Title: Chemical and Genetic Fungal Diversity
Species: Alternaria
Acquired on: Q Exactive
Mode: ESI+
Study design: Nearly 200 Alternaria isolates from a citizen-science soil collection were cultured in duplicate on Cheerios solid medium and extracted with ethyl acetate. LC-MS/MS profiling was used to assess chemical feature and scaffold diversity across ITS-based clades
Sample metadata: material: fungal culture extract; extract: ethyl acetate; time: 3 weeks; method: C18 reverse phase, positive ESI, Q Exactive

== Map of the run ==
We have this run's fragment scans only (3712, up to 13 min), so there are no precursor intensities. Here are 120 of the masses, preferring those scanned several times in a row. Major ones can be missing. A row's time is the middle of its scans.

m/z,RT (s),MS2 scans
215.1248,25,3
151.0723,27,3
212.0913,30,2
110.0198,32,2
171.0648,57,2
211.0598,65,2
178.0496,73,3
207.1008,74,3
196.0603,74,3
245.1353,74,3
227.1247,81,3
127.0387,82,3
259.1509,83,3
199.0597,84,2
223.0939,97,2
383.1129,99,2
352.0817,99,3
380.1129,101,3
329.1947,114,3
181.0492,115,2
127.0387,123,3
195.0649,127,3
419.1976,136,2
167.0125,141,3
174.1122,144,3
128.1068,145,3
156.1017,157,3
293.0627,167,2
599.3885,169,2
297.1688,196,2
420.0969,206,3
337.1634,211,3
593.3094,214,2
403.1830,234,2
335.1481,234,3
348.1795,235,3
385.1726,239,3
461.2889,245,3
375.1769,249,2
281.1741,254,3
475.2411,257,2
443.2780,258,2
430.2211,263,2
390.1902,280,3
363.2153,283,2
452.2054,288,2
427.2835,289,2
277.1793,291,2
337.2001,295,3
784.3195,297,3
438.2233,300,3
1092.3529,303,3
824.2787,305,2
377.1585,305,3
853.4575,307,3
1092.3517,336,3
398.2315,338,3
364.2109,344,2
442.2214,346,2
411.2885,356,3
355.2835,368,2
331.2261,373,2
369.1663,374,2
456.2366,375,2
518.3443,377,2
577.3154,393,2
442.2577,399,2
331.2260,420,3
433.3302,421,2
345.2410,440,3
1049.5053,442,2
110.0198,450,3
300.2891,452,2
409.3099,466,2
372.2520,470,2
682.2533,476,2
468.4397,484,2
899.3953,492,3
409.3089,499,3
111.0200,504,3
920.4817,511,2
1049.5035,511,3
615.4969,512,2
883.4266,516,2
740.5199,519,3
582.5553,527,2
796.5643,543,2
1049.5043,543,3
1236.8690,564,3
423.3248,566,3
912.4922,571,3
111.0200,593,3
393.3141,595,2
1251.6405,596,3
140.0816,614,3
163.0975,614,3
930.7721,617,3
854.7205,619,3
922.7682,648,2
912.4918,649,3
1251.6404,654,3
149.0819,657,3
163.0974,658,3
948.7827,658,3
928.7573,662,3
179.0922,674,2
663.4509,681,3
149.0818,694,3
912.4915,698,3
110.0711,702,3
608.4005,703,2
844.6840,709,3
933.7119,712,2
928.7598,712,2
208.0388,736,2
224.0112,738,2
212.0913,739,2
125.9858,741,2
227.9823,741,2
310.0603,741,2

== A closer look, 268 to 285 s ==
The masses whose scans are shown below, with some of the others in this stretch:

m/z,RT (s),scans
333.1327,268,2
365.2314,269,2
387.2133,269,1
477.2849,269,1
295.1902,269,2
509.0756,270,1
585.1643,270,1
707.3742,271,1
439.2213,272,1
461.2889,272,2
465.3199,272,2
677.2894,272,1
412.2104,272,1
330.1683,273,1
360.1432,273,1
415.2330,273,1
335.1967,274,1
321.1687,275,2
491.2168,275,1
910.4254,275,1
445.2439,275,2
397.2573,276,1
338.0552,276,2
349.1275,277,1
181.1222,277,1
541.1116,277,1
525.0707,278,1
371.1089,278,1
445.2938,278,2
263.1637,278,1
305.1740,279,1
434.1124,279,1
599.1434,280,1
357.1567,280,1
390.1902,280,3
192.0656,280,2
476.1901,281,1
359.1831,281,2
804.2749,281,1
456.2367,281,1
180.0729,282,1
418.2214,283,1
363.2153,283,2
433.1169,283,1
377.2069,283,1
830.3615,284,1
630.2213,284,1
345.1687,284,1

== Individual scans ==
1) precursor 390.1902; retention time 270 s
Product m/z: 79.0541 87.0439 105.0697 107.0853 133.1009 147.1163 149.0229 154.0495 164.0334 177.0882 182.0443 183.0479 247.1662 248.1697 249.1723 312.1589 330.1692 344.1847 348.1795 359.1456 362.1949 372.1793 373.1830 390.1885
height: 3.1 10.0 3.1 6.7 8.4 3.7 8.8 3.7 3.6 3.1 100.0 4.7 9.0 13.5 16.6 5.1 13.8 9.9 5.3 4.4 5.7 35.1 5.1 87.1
Likely formula C21H27NO6 ([M+H]+, ion C21H28NO6+).
Peak formulas, by exact mass:
- 87.0439 = C4H7O2+
- 107.0853 = C8H11+
- 133.1009 = C10H13+
- 149.0229 = C8H5O3+
- 182.0443 = C8H8NO4+
- 249.1723 = C15H23NO2+•
- 312.1589 = C19H22NO3+ (loss of C2H6O3)
- 330.1692 = C19H24NO4+ (loss of C2H4O2)
- 344.1847 = C20H26NO4+ (loss of CH2O2)
- 348.1795 = C19H26NO5+ (loss of C2H2O)
- 362.1949 = C20H28NO5+ (loss of CO)
- 372.1793 = C21H26NO5+ (loss of H2O)
- 390.1885 = C21H28NO6+ precursor

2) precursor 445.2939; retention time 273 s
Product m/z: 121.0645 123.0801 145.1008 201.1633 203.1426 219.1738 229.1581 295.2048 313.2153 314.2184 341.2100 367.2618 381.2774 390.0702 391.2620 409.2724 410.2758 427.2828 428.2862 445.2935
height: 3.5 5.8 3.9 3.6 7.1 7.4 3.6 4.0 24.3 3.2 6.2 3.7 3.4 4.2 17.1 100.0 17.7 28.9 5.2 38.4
Ion formula C27H41O5+; adduct and structure open.
Peak formulas, by exact mass:
- 123.0801 = C8H11O+
- 203.1426 = C14H19O+
- 219.1738 = C15H23O+
- 295.2048 = C21H27O+
- 313.2153 = C21H29O2+
- 341.2100 = C22H29O3+
- 391.2620 = C27H35O2+ (loss of 3 H2O)
- 409.2724 = C27H37O3+ (loss of 2 H2O)
- 427.2828 = C27H39O4+ (loss of H2O)
- 445.2935 = C27H41O5+ precursor

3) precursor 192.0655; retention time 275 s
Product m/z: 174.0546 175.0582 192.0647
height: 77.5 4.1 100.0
Ion formula C10H10NO3+; adduct and structure open.
Peak formulas, by exact mass:
- 174.0546 = C10H8NO2+ (loss of H2O)
- 192.0647 = C10H10NO3+ precursor

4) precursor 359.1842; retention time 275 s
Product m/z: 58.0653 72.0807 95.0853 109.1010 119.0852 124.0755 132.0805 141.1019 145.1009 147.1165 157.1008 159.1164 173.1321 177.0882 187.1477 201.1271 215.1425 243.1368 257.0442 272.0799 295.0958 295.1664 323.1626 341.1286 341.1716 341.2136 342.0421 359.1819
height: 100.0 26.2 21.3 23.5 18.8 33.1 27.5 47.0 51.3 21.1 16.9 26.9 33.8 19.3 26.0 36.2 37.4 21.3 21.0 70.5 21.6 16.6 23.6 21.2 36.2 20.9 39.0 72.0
Precursor loses 2 H2O to 323.1626. Fragments with one fitting formula: 173.1321 C13H17+, 159.1164 C12H15+, 157.1008 C12H13+, 147.1165 C11H15+, 145.1009 C11H13+, 141.1019 C7H13N2O+, 132.0805 C9H10N+, 124.0755 C7H10NO+, 119.0852 C9H11+, 109.1010 C8H13+, 95.0853 C7H11+, 72.0807 C4H10N+, 58.0653 C3H8N+.

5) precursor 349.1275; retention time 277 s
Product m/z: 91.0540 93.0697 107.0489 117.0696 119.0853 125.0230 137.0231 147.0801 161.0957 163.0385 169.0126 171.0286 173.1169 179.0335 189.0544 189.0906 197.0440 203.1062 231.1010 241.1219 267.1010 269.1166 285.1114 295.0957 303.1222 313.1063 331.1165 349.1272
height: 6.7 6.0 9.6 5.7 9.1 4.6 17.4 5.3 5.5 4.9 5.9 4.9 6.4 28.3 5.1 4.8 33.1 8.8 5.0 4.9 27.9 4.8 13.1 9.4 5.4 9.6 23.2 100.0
Ion formula C18H21O7+; adduct and structure open.
Peak formulas, by exact mass:
- 91.0540 = C7H7+
- 93.0697 = C7H9+
- 107.0489 = C7H7O+
- 117.0696 = C9H9+
- 119.0853 = C9H11+
- 125.0230 = C6H5O3+
- 137.0231 = C7H5O3+
- 147.0801 = C10H11O+
- 161.0957 = C11H13O+
- 163.0385 = C9H7O3+
- 169.0126 = C7H5O5+
- 171.0286 = C7H7O5+
- 179.0335 = C9H7O4+
- 189.0544 = C11H9O3+
- 189.0906 = C12H13O2+
- 197.0440 = C9H9O5+
- 203.1062 = C13H15O2+
- 231.1010 = C14H15O3+
- 241.1219 = C16H17O2+
- 267.1010 = C17H15O3+
- 269.1166 = C17H17O3+ (loss of CH4O4)
- 285.1114 = C17H17O4+ (loss of CH2O2 + H2O)
- 295.0957 = C18H15O4+ (loss of 3 H2O)
- 303.1222 = C17H19O5+ (loss of CH2O2)
- 313.1063 = C18H17O5+ (loss of 2 H2O)
- 331.1165 = C18H19O6+ (loss of H2O)
- 349.1272 = C18H21O7+ precursor

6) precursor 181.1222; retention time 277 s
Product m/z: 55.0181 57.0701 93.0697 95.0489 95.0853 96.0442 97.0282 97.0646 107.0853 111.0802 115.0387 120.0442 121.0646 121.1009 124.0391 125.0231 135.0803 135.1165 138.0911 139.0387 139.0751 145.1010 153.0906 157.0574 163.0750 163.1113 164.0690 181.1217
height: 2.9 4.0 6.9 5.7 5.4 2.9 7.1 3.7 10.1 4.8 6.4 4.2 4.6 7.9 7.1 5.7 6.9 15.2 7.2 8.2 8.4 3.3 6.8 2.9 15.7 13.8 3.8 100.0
Ion formula C11H17O2+; adduct and structure open.
Ranked candidates:
- Dihydroactinidiolide, CC1(C)CCCC2(C)OC(=O)C=C12 as [M+H]+, p=0.17
- 5-(but-3-en-1-yl)-3-propylfuran-2(5H)-one, C=CCCC1C=C(CCC)C(=O)O1 as [M+H]+, p=0.07
- 2-(4-hydroxy-4-methylhexyl)-2H-furan-5-one, CCC(C)(O)CCCC1C=CC(=O)O1 as [M+H-H2O]+ (in silico), p=0.05
- 4-[(Z)-hex-1-enyl]-2-methyl-2H-furan-5-one, CCCCC=CC1=CC(C)OC1=O as [M+H]+, p=0.04
- something else, p=0.67
Peak formulas, by exact mass:
- 55.0181 = C3H3O+
- 57.0701 = C4H9+
- 93.0697 = C7H9+ (loss of C4H8O2)
- 95.0489 = C6H7O+ (loss of C5H10O)
- 95.0853 = C7H11+ (loss of C4H6O2)
- 97.0282 = C5H5O2+ (loss of C6H12)
- 97.0646 = C6H9O+ (loss of C5H8O)
- 107.0853 = C8H11+ (loss of C3H6O2)
- 111.0802 = C7H11O+ (loss of C4H6O)
- 121.0646 = C8H9O+ (loss of C3H8O)
- 121.1009 = C9H13+ (loss of C2H4O2)
- 135.0803 = C9H11O+ (loss of C2H6O)
- 135.1165 = C10H15+ (loss of CH2O2)
- 139.0751 = C8H11O2+ (loss of C3H6)
- 145.1010 = C11H13+ (loss of 2 H2O)
- 153.0906 = C9H13O2+ (loss of C2H4)
- 163.1113 = C11H15O+ (loss of H2O)
- 181.1217 = C11H17O2+ precursor

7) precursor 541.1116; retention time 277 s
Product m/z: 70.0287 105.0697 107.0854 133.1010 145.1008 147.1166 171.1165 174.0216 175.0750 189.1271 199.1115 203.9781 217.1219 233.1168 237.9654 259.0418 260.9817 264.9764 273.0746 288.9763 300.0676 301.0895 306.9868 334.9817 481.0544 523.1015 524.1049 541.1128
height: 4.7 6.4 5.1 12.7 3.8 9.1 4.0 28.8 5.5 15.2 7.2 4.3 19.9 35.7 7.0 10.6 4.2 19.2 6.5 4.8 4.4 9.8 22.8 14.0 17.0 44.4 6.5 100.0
Precursor loses H2O to 523.1015. Fragments with one fitting formula: 171.1165 C13H15+, 147.1166 C11H15+, 145.1008 C11H13+, 133.1010 C10H13+, 107.0854 C8H11+, 105.0697 C8H9+, 70.0287 C3H4NO+.

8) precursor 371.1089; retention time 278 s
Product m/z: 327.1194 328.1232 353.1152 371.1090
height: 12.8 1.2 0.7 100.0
Likely formula C18H20O7 ([M+Na]+, ion C18H20NaO7+).
Peak formulas, by exact mass:
- 327.1194 = C17H20NaO5+ (loss of CO2)
- 371.1090 = C18H20NaO7+ precursor

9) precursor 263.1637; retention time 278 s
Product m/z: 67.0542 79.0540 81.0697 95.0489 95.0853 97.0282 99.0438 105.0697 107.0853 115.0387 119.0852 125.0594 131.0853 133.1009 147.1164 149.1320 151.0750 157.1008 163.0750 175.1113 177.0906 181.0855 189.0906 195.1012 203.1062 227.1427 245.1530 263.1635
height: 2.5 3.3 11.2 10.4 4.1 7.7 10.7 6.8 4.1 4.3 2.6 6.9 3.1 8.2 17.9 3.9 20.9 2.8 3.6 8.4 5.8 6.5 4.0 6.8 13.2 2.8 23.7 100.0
Ion formula C16H23O3+; adduct and structure open.
Peak formulas, by exact mass:
- 67.0542 = C5H7+
- 79.0540 = C6H7+
- 81.0697 = C6H9+
- 95.0489 = C6H7O+
- 95.0853 = C7H11+
- 97.0282 = C5H5O2+
- 99.0438 = C5H7O2+
- 105.0697 = C8H9+
- 107.0853 = C8H11+
- 115.0387 = C5H7O3+
- 119.0852 = C9H11+
- 125.0594 = C7H9O2+
- 131.0853 = C10H11+
- 133.1009 = C10H13+
- 147.1164 = C11H15+
- 149.1320 = C11H17+
- 151.0750 = C9H11O2+
- 157.1008 = C12H13+
- 163.0750 = C10H11O2+
- 175.1113 = C12H15O+ (loss of C4H8O2)
- 177.0906 = C11H13O2+ (loss of C5H10O)
- 181.0855 = C10H13O3+ (loss of C6H10)
- 189.0906 = C12H13O2+ (loss of C4H10O)
- 195.1012 = C11H15O3+ (loss of C5H8)
- 203.1062 = C13H15O2+ (loss of C3H8O)
- 227.1427 = C16H19O+ (loss of 2 H2O)
- 245.1530 = C16H21O2+ (loss of H2O)
- 263.1635 = C16H23O3+ precursor

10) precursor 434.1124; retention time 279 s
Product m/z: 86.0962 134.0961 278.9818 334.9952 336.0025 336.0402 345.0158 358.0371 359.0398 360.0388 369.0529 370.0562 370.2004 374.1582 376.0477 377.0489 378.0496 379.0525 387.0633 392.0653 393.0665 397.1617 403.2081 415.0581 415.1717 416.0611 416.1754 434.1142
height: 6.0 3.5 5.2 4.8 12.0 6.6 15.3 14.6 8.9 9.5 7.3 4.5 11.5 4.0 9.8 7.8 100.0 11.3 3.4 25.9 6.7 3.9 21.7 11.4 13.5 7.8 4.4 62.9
Precursor loses C3H6 to 392.0653, C4H8 to 378.0496. Fragments with one fitting formula: 86.0962 C5H12N+. Candidate ion formulas, none certain: C17H26NO8P2+, score 0.17.

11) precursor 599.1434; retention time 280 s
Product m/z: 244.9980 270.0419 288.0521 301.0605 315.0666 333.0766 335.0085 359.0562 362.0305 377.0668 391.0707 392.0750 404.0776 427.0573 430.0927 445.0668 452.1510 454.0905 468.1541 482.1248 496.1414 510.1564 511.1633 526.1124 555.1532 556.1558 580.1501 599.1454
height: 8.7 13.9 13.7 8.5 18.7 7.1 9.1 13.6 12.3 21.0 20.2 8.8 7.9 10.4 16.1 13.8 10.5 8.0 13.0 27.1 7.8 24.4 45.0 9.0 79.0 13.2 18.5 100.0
Precursor loses CO2 to 555.1532.

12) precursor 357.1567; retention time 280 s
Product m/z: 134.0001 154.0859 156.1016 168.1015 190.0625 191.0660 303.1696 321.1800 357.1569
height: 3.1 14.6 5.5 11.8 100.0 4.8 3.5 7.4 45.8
Fragments with one fitting formula: 156.1016 C8H14NO2+, 154.0859 C8H12NO2+. Candidate ion formulas, none certain: C16H26N2O5P+, score 0.34; C17H26ClN2O4+, score 0.10.

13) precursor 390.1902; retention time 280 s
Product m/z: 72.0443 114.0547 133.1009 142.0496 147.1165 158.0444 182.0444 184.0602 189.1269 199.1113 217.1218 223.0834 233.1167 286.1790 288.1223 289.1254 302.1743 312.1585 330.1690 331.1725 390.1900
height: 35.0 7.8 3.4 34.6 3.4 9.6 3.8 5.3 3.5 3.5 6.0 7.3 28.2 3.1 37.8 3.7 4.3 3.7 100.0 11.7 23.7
Likely formula C21H27NO6 ([M+H]+, ion C21H28NO6+).
Peak formulas, by exact mass:
- 72.0443 = C3H6NO+
- 114.0547 = C5H8NO2+
- 142.0496 = C6H8NO3+
- 158.0444 = C6H8NO4+
- 184.0602 = C8H10NO4+
- 217.1218 = C14H17O2+
- 233.1167 = C14H17O3+
- 288.1223 = C16H18NO4+
- 302.1743 = C18H24NO3+ (loss of C3H4O3)
- 330.1690 = C19H24NO4+ (loss of C2H4O2)
- 390.1900 = C21H28NO6+ precursor

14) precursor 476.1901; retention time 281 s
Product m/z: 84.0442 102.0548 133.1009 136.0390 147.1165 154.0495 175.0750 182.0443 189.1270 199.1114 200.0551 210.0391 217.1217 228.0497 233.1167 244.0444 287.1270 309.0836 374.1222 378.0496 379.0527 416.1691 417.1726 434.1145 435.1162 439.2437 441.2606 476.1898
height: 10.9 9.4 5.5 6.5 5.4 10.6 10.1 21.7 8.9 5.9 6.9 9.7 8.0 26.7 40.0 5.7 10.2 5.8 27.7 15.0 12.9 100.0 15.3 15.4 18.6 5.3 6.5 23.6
Likely formula C24H29NO9 ([M+H]+, ion C24H30NO9+).
Peak formulas, by exact mass:
- 84.0442 = C4H6NO+
- 102.0548 = C4H8NO2+
- 133.1009 = C10H13+
- 136.0390 = C7H6NO2+
- 147.1165 = C11H15+
- 154.0495 = C7H8NO3+
- 175.0750 = C11H11O2+
- 182.0443 = C8H8NO4+
- 189.1270 = C13H17O+
- 199.1114 = C14H15O+
- 200.0551 = C8H10NO5+
- 210.0391 = C9H8NO5+
- 217.1217 = C14H17O2+
- 228.0497 = C9H10NO6+
- 233.1167 = C14H17O3+
- 244.0444 = C9H10NO7+
- 287.1270 = C17H19O4+
- 374.1222 = C19H20NO7+
- 416.1691 = C22H26NO7+ (loss of C2H4O2)
- 476.1898 = C24H30NO9+ precursor

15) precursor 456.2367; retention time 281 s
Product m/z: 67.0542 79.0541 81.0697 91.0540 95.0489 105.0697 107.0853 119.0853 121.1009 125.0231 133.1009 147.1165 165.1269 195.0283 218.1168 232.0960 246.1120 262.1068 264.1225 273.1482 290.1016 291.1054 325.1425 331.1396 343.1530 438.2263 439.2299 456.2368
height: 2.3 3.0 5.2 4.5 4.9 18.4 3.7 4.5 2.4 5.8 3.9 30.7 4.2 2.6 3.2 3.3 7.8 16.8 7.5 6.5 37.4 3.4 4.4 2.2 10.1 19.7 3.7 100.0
Ion formula C26H34NO6+; adduct and structure open.
Peak formulas, by exact mass:
- 67.0542 = C5H7+
- 79.0541 = C6H7+
- 81.0697 = C6H9+
- 91.0540 = C7H7+
- 95.0489 = C6H7O+
- 105.0697 = C8H9+
- 107.0853 = C8H11+
- 119.0853 = C9H11+
- 121.1009 = C9H13+
- 125.0231 = C6H5O3+
- 133.1009 = C10H13+
- 147.1165 = C11H15+
- 165.1269 = C11H17O+
- 195.0283 = C9H7O5+
- 218.1168 = C13H16NO2+
- 232.0960 = C13H14NO3+
- 246.1120 = C14H16NO3+
- 262.1068 = C14H16NO4+
- 264.1225 = C14H18NO4+
- 273.1482 = C17H21O3+
- 290.1016 = C15H16NO5+
- 325.1425 = C20H21O4+
- 343.1530 = C20H23O5+
- 438.2263 = C26H32NO5+ (loss of H2O)
- 456.2368 = C26H34NO6+ precursor

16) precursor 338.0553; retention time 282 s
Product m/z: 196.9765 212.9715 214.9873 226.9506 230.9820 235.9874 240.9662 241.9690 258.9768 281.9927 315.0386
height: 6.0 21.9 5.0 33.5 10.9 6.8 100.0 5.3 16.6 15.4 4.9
Likely inorganic or metal-containing ion.

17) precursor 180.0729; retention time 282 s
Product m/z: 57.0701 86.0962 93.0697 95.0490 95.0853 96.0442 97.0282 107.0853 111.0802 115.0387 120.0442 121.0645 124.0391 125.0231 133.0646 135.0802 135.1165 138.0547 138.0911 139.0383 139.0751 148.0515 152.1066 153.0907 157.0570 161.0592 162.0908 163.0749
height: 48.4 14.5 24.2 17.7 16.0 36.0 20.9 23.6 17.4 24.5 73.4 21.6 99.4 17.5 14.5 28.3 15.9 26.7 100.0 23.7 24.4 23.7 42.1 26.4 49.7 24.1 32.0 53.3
Fragments with one fitting formula: 107.0853 C8H11+, 97.0282 C5H5O2+, 96.0442 C5H6NO+, 57.0701 C4H9+.

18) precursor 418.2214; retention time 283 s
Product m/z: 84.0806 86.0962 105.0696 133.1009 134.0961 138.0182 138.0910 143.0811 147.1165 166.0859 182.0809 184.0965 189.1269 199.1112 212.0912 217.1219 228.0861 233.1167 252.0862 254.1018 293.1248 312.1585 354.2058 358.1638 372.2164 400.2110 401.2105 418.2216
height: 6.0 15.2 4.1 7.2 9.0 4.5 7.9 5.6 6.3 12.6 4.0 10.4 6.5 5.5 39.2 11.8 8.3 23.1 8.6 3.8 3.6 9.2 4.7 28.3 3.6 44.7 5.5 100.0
Ion formula C23H32NO6+; adduct and structure open.
Peak formulas, by exact mass:
- 84.0806 = C5H10N+
- 86.0962 = C5H12N+
- 105.0696 = C8H9+
- 133.1009 = C10H13+
- 134.0961 = C9H12N+
- 138.0182 = C6H4NO3+
- 138.0910 = C8H12NO+
- 147.1165 = C11H15+
- 166.0859 = C9H12NO2+
- 182.0809 = C9H12NO3+
- 184.0965 = C9H14NO3+
- 189.1269 = C13H17O+
- 199.1112 = C14H15O+
- 212.0912 = C10H14NO4+
- 217.1219 = C14H17O2+
- 228.0861 = C10H14NO5+
- 233.1167 = C14H17O3+
- 252.0862 = C12H14NO5+
- 254.1018 = C12H16NO5+
- 312.1585 = C19H22NO3+
- 354.2058 = C22H28NO3+ (loss of CH2O2 + H2O)
- 358.1638 = C20H24NO5+ (loss of C3H8O)
- 372.2164 = C22H30NO4+ (loss of CH2O2)
- 400.2110 = C23H30NO5+ (loss of H2O)
- 418.2216 = C23H32NO6+ precursor

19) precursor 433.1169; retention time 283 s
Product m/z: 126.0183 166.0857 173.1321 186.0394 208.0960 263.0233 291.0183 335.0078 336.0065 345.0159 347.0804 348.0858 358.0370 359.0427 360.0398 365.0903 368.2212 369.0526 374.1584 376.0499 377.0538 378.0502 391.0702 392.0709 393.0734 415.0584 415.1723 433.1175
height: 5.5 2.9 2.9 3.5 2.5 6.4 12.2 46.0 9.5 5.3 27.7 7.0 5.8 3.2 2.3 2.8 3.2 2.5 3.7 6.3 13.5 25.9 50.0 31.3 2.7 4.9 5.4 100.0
Precursor loses C3H6 to 391.0702, C4H8 to 377.0538. Fragments with one fitting formula: 173.1321 C13H17+, 126.0183 C5H4NO3+.

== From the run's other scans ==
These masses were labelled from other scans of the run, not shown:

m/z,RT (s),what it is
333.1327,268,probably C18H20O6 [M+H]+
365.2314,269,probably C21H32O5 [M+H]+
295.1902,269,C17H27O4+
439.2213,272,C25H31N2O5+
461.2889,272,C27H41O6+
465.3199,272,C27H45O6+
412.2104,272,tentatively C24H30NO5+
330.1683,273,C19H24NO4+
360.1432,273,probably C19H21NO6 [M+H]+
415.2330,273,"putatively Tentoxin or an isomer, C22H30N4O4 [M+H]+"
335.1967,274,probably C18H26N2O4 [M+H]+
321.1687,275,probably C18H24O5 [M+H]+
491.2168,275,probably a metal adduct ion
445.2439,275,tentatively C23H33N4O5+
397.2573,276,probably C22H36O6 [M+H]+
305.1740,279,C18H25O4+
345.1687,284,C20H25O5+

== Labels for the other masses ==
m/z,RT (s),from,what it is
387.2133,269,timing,probably [M+Na]+ of the molecule that gives 365.2314 (C21H32O5)
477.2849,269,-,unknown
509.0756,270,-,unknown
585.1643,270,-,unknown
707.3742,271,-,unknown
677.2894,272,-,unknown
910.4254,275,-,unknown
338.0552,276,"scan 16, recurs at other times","probably an inorganic or metal-containing ion (perhaps background, or a peak's tail)"
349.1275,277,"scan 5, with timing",probably [M+H]+ of the molecule that gives 371.1089 (C18H20O7)
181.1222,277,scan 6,C11H17O2+
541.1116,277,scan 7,unknown
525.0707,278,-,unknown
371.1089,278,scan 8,probably C18H20O7 [M+Na]+
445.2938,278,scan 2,C27H41O5+
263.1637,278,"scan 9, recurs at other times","C16H23O3+ (perhaps background, or a peak's tail)"
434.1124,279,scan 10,unknown
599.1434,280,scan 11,unknown
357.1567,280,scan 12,unknown
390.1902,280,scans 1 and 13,probably C21H27NO6 [M+H]+
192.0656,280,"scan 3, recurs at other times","C10H10NO3+ (perhaps background, or a peak's tail)"
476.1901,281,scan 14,probably C24H29NO9 [M+H]+
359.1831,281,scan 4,unknown
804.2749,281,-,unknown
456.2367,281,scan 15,C26H34NO6+
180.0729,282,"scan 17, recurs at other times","unknown (perhaps background, or a peak's tail)"
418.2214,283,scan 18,C23H32NO6+
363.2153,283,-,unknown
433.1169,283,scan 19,unknown
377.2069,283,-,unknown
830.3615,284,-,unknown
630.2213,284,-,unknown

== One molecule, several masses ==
- At 269 s, 2 masses probably come from one molecule, C21H32O5: 365.2314 [M+H]+ and 387.2133 [M+Na]+.
- At 278 s, 2 masses probably come from one molecule, C18H20O7: 371.1089 [M+Na]+ and 349.1275 [M+H]+.